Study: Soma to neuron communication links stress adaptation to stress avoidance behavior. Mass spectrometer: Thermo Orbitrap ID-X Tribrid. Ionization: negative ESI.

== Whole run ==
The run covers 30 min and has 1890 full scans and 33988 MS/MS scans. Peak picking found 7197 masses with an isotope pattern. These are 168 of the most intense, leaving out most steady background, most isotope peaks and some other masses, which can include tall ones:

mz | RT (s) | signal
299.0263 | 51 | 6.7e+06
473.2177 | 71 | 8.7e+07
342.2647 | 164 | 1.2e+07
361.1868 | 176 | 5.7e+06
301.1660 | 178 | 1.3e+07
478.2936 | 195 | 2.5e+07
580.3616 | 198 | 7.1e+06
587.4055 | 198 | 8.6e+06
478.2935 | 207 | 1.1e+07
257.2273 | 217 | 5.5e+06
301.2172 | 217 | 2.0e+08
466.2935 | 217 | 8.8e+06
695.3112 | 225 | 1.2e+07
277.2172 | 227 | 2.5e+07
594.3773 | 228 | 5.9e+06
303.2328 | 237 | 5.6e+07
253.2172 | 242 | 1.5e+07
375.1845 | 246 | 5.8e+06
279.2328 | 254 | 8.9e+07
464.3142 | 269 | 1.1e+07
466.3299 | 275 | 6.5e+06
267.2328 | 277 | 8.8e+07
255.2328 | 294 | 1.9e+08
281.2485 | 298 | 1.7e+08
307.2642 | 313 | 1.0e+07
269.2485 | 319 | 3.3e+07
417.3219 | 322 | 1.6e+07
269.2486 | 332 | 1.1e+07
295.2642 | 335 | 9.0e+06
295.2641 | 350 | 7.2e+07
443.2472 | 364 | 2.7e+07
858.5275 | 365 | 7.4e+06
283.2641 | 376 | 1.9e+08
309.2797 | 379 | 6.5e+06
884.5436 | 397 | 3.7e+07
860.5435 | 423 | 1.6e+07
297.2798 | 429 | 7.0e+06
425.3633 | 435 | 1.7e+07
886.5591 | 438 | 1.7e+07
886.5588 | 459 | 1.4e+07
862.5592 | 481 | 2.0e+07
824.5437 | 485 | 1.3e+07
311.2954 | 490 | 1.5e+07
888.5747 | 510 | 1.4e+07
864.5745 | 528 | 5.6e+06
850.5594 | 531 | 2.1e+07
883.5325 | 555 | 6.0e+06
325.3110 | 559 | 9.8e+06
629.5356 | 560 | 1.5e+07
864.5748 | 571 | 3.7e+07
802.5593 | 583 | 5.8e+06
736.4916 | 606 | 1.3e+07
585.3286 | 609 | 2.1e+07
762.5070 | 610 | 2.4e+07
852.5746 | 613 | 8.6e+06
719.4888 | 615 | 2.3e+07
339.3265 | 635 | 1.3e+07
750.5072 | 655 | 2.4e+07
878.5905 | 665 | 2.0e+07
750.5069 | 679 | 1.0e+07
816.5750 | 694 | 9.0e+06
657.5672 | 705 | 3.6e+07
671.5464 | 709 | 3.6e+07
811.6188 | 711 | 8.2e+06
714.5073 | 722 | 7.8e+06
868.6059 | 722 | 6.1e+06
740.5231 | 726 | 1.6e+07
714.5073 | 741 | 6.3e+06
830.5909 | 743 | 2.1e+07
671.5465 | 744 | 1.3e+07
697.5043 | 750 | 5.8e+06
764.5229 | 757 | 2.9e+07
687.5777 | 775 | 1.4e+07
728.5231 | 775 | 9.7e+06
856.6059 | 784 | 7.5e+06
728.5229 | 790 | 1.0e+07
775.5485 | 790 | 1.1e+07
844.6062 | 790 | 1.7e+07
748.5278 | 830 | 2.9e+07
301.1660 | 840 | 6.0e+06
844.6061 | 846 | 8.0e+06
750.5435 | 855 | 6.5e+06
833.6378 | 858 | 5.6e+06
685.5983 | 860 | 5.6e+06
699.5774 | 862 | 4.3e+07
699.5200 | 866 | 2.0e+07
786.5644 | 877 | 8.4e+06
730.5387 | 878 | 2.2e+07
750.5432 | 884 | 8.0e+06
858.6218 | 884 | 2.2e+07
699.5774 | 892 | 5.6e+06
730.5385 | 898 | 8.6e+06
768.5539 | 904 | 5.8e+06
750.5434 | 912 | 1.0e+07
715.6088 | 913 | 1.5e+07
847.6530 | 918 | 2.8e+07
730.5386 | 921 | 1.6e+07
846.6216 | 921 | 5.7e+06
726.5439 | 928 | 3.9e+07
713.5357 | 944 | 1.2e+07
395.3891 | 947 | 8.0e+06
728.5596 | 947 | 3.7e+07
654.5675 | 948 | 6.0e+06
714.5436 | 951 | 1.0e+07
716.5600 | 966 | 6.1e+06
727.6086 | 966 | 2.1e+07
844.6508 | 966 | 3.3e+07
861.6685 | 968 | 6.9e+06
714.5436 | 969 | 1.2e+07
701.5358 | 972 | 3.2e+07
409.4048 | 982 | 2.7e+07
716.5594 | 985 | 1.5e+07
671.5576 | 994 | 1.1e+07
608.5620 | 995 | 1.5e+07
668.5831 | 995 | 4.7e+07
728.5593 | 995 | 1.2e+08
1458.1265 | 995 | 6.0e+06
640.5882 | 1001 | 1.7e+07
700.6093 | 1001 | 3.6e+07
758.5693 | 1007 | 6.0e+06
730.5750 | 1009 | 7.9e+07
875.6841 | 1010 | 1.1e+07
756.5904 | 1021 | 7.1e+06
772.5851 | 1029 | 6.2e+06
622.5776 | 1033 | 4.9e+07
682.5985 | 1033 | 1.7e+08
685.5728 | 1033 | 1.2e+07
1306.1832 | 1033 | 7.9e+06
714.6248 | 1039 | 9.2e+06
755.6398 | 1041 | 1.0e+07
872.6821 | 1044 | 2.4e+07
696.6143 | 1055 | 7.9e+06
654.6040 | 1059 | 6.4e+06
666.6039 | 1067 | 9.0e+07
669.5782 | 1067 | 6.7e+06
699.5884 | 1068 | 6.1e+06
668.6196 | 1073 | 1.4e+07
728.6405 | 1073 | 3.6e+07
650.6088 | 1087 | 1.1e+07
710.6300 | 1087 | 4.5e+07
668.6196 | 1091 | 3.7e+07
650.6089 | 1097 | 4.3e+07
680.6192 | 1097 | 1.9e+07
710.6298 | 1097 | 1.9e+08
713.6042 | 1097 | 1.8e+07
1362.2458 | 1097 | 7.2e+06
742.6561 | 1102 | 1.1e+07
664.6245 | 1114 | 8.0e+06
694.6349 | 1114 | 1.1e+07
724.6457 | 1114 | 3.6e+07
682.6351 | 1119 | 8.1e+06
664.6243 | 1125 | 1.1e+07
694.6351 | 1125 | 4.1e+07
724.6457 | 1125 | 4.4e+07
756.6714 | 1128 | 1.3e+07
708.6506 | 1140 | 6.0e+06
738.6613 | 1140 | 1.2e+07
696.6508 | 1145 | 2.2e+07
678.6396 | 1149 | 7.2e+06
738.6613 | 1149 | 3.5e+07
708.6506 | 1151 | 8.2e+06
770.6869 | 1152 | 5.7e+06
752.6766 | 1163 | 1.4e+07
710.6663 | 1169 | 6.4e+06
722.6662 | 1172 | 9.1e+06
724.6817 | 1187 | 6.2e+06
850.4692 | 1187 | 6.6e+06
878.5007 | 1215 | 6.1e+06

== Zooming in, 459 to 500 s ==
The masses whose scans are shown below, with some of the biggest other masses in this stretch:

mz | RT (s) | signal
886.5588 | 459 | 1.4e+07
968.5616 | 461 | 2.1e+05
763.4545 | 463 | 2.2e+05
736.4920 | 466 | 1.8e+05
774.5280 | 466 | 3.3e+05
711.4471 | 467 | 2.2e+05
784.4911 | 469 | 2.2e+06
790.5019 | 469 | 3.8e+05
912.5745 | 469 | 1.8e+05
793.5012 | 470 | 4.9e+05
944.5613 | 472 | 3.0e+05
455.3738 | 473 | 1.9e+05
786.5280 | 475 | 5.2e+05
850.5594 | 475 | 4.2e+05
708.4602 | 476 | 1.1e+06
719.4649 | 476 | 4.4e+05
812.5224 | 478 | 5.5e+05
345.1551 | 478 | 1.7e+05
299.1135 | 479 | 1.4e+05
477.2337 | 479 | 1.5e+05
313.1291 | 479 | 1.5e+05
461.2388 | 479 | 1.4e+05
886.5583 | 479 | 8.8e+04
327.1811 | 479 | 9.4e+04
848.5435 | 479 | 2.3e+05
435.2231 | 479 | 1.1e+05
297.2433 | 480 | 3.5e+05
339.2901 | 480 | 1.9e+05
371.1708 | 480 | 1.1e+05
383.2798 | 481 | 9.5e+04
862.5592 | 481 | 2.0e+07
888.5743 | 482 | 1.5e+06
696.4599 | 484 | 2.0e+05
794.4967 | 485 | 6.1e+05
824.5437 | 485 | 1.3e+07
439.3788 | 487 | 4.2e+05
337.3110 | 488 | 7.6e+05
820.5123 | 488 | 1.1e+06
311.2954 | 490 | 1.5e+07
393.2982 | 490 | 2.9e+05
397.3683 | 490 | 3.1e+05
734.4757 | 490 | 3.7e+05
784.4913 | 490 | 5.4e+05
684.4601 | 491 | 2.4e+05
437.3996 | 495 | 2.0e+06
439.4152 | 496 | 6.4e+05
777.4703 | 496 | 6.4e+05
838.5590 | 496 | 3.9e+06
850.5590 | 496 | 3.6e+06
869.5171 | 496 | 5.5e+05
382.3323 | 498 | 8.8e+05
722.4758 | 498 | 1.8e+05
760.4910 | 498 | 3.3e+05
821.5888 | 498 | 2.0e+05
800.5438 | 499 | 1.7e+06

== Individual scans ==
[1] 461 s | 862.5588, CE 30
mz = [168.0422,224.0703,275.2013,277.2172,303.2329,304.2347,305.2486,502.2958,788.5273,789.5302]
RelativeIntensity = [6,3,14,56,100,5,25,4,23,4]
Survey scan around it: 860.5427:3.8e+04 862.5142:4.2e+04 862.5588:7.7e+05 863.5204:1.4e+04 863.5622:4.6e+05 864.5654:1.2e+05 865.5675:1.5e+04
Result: Lipid: PC 18:3_20:4 (C46H78NO8P, [M+CH3COO]-). Double-bond positions are not determined.
Peak formulas, by exact mass:
168.0422 C4H11NO4P-
275.2013 C18H27O2-
277.2172 C18H29O2-
303.2329 C20H31O2-
305.2486 C20H33O2-

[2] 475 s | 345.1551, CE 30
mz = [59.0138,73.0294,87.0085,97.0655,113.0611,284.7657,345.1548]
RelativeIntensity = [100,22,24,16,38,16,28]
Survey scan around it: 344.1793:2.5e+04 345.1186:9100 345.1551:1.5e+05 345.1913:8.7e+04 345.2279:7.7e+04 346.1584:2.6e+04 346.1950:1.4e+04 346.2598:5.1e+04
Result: Ion formula C16H25O8-; adduct and structure open. Confidence 0.97.
Peak formulas, by exact mass:
59.0138 C2H3O2-
73.0294 C3H5O2-
87.0085 C3H3O3-
97.0655 C6H9O-
113.0611 C6H9O2-
345.1548 precursor

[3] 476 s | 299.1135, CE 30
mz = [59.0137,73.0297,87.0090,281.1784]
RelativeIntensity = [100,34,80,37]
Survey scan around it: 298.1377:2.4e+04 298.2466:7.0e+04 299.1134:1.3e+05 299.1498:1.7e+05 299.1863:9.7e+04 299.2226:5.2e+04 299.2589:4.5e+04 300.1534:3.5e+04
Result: Ion formula C14H19O7-; adduct and structure open. Confidence 0.91.
Peak formulas, by exact mass:
59.0137 C2H3O2-
73.0297 C3H5O2-
87.0090 C3H3O3-

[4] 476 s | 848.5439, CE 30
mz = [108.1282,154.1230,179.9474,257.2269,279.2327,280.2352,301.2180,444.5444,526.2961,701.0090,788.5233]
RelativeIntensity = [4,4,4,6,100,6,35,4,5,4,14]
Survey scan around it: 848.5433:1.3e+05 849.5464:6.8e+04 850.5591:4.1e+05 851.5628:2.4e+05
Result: PC 18:2_20:5, C46H78NO8P, [M+HCOO]-; phosphatidylcholine by its class-specific fragments. Chain lengths come from the fragments; sn-positions and double-bond positions are open.
Peak formulas, by exact mass:
154.1230 C9H16NO-
257.2269 C19H29-
279.2327 C18H31O2-
301.2180 C20H29O2-
788.5233 C45H75NO8P-

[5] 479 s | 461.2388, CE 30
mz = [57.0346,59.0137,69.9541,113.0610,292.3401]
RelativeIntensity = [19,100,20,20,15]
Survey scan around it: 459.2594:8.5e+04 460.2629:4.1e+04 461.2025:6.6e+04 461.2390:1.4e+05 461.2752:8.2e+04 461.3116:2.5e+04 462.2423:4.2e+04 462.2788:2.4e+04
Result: Ion formula C22H37O10-; adduct and structure open. This scan alone may not settle the call. Confidence 0.98. The spectrum may be mixed.
Peak formulas, by exact mass:
57.0346 C3H5O-
59.0137 C2H3O2-
113.0610 C6H9O2-

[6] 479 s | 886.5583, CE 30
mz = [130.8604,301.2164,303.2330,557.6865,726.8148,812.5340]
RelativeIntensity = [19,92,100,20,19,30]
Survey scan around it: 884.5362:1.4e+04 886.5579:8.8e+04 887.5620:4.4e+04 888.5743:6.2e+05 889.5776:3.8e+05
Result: Ion C50H81NO10P-, likely [M+CH3COO]- of C48H78NO8P; structure open. Confidence 0.93. Class: Glycerophospholipids.
Peak formulas, by exact mass:
301.2164 C20H29O2-
303.2330 C20H31O2-

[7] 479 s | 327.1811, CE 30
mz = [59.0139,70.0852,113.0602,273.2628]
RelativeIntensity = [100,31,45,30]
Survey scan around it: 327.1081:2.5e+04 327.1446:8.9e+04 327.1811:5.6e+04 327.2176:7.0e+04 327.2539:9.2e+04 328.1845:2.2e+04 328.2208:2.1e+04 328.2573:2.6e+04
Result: Ion formula C17H27O6-; adduct and structure open. Confidence 0.94.
Peak formulas, by exact mass:
59.0139 C2H3O2-
113.0602 C6H9O2-

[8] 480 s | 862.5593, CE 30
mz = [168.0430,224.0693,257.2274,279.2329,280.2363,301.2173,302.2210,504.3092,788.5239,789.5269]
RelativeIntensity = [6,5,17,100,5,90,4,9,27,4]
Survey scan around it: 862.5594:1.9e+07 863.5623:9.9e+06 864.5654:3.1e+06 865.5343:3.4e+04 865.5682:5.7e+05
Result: Level 3: PC 18:2_20:5 | C46H78NO8P | [M+CH3COO]-.
Peak formulas, by exact mass:
168.0430 C4H11NO4P-
224.0693 C7H15NO5P-
257.2274 C19H29-
279.2329 C18H31O2-
301.2173 C20H29O2-
504.3092 C25H47NO7P-
788.5239 C45H75NO8P-

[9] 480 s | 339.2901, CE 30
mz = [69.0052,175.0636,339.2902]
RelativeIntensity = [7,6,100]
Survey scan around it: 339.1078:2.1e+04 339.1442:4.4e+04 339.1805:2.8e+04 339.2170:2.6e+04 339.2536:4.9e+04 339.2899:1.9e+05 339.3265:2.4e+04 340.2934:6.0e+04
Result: Ion formula probably C21H39O3-. This scan alone may not settle the call. The spectrum may be mixed.

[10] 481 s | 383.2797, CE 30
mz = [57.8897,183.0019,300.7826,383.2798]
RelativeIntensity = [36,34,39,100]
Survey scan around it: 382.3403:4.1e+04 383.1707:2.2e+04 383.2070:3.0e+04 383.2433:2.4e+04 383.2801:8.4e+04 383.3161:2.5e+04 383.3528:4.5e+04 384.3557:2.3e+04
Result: Ion formula probably C22H39O5-. This scan alone may not settle the call. The spectrum may be mixed.

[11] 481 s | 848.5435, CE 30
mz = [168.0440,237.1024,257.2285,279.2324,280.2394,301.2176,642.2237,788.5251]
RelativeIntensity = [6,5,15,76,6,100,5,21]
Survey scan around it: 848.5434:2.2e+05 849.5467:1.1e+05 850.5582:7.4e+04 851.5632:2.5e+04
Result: PC 18:2_20:5, C46H78NO8P, [M+HCOO]-; phosphatidylcholine by its class-specific fragments. Double-bond positions are not determined.
Peak formulas, by exact mass:
168.0440 C4H11NO4P-
279.2324 C18H31O2-
301.2176 C20H29O2-
788.5251 C45H75NO8P-

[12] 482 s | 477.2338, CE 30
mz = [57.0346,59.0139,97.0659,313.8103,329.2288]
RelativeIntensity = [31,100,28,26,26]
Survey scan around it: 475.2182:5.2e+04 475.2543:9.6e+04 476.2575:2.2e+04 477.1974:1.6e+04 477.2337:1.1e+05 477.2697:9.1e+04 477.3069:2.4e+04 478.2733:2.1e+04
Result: Ion formula C22H37O11-; adduct and structure open. This scan alone may not settle the call. Confidence 0.94. The spectrum may be mixed.
Peak formulas, by exact mass:
57.0346 C3H5O-
59.0139 C2H3O2-
97.0659 C6H9O-

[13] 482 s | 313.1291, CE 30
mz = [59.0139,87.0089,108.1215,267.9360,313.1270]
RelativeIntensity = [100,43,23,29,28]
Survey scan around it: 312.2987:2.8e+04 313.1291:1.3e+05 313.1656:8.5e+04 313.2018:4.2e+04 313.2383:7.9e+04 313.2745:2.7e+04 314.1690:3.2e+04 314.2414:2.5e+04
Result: Ion formula probably C15H21O7-. Confidence 0.73. The spectrum may be mixed.
Peak formulas, by exact mass:
59.0139 C2H3O2-
87.0089 C3H3O3-
313.1270 precursor

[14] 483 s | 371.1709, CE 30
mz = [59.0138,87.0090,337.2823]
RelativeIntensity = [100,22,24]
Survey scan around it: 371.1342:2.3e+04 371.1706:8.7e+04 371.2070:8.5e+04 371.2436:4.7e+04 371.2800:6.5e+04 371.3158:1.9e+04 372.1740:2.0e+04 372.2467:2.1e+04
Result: Ion formula C18H27O8-; adduct and structure open. Confidence 0.99.
Peak formulas, by exact mass:
59.0138 C2H3O2-
87.0090 C3H3O3-

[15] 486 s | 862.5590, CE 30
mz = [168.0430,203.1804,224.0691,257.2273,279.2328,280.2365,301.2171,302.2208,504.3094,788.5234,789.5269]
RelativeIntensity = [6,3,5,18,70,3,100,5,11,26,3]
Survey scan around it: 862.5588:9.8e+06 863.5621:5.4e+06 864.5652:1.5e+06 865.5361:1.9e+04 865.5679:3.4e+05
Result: Level 3: PC 18:2_20:5 | C46H78NO8P | [M+CH3COO]-. Chain lengths come from the fragments; sn-positions and double-bond positions are open.
Peak formulas, by exact mass:
168.0430 C4H11NO4P-
224.0691 C7H15NO5P-
257.2273 C19H29-
279.2328 C18H31O2-
301.2171 C20H29O2-
504.3094 C25H47NO7P-
788.5234 C45H75NO8P-

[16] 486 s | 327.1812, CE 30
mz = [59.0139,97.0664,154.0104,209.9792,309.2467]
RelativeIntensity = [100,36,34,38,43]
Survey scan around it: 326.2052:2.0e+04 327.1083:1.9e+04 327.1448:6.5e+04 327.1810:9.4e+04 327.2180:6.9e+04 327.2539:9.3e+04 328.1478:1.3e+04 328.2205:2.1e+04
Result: Ion formula probably C17H27O6-. Confidence 0.84. The spectrum may be mixed.
Peak formulas, by exact mass:
59.0139 C2H3O2-
97.0664 C6H9O-

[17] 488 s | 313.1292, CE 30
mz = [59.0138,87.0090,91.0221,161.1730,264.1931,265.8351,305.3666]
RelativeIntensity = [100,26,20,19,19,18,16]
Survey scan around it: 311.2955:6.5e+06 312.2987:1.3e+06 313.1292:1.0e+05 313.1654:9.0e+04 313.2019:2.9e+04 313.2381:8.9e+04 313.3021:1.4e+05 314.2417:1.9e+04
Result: Ion formula probably C15H21O7-. This scan alone may not settle the call. Confidence 0.77. The spectrum may be mixed.
Peak formulas, by exact mass:
59.0138 C2H3O2-
87.0090 C3H3O3-

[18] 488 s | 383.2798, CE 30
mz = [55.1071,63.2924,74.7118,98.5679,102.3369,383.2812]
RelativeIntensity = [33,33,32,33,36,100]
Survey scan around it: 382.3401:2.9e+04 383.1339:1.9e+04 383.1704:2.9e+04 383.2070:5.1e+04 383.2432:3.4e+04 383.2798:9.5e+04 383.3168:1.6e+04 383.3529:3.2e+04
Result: Ion formula probably C22H39O5-. This scan alone may not settle the call. The spectrum may be mixed.

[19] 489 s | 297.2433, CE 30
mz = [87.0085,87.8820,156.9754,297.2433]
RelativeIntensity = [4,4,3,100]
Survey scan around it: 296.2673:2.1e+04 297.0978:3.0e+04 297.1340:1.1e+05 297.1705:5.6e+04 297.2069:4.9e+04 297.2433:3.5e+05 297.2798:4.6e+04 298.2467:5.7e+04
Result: Ion formula C18H33O3-; adduct and structure open. This scan alone may not settle the call.

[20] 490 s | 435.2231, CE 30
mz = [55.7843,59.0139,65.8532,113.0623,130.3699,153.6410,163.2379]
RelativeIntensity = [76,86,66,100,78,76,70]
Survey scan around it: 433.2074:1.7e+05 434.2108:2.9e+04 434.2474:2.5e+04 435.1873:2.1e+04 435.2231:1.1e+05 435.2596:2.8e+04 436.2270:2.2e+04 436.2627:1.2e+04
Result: Ion formula C20H35O10-; adduct and structure open. This scan alone may not settle the call. Some main peaks are unassigned, so the spectrum may be mixed.

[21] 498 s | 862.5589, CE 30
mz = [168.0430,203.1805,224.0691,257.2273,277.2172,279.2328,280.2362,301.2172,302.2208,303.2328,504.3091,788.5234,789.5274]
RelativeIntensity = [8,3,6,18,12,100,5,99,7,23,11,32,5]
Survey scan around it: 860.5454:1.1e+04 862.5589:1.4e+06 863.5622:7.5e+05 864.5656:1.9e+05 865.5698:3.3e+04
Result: Level 3: PC 18:2_20:5 | C46H78NO8P | [M+CH3COO]-. Double-bond positions are not determined.
Peak formulas, by exact mass:
168.0430 C4H11NO4P-
224.0691 C7H15NO5P-
257.2273 C19H29-
277.2172 C18H29O2-
279.2328 C18H31O2-
301.2172 C20H29O2-
303.2328 C20H31O2-
504.3091 C25H47NO7P-
788.5234 C45H75NO8P-

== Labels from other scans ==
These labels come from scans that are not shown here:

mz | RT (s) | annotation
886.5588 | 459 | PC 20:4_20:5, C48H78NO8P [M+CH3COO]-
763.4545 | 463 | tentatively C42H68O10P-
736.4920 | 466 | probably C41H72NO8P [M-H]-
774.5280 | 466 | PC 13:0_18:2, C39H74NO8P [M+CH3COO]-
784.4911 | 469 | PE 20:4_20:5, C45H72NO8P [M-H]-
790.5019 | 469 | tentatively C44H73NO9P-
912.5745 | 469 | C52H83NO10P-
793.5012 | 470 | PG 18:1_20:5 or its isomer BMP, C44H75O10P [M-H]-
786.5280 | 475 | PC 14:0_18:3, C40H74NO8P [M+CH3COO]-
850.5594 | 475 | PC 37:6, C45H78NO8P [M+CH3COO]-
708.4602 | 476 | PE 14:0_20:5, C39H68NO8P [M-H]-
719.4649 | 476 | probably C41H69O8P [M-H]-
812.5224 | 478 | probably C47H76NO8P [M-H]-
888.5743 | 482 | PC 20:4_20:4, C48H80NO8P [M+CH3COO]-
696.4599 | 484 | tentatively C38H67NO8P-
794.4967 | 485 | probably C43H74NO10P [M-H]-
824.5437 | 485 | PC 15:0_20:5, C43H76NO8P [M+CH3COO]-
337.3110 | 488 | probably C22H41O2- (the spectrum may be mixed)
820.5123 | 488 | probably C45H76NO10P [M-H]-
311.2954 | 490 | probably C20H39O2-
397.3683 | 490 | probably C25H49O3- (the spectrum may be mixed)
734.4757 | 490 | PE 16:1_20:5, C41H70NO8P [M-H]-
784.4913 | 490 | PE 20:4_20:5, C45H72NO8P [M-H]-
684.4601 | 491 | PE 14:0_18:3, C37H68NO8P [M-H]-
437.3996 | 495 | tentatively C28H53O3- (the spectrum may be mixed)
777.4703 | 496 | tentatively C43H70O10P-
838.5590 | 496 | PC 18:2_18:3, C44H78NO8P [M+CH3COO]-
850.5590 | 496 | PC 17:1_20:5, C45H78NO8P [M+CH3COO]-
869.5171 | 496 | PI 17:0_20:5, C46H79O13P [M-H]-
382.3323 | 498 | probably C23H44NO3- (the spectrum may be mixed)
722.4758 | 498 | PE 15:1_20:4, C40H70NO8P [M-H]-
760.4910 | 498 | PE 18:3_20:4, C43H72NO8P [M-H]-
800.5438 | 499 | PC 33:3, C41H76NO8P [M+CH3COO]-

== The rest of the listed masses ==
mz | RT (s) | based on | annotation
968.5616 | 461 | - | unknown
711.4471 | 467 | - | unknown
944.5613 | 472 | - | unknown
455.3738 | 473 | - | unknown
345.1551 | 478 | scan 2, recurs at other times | C16H25O8- (perhaps background, or a peak's tail)
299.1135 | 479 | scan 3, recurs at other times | C14H19O7- (perhaps background, or a peak's tail)
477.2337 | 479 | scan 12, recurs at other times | probably C22H37O11- (the spectrum may be mixed) (perhaps background, or a peak's tail)
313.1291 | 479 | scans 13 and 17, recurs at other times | tentatively C15H21O7- (the spectrum may be mixed) (perhaps background, or a peak's tail)
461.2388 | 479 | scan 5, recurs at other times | probably C22H37O10- (the spectrum may be mixed) (perhaps background, or a peak's tail)
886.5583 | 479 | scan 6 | probably C48H78NO8P [M+CH3COO]-
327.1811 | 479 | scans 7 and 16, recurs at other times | C17H27O6- (perhaps background, or a peak's tail)
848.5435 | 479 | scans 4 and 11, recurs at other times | PC 18:2_20:5, C46H78NO8P [M+HCOO]- (perhaps background, or a peak's tail)
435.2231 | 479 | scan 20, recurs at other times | probably C20H35O10- (the spectrum may be mixed) (perhaps background, or a peak's tail)
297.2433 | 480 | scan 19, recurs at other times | probably C18H33O3- (perhaps background, or a peak's tail)
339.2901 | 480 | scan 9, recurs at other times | tentatively C21H39O3- (the spectrum may be mixed) (perhaps background, or a peak's tail)
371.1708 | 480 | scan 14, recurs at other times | C18H27O8- (perhaps background, or a peak's tail)
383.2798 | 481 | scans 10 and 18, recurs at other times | tentatively C22H39O5- (the spectrum may be mixed) (perhaps background, or a peak's tail)
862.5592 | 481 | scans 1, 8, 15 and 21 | PC 18:3_20:4, C46H78NO8P [M+CH3COO]-
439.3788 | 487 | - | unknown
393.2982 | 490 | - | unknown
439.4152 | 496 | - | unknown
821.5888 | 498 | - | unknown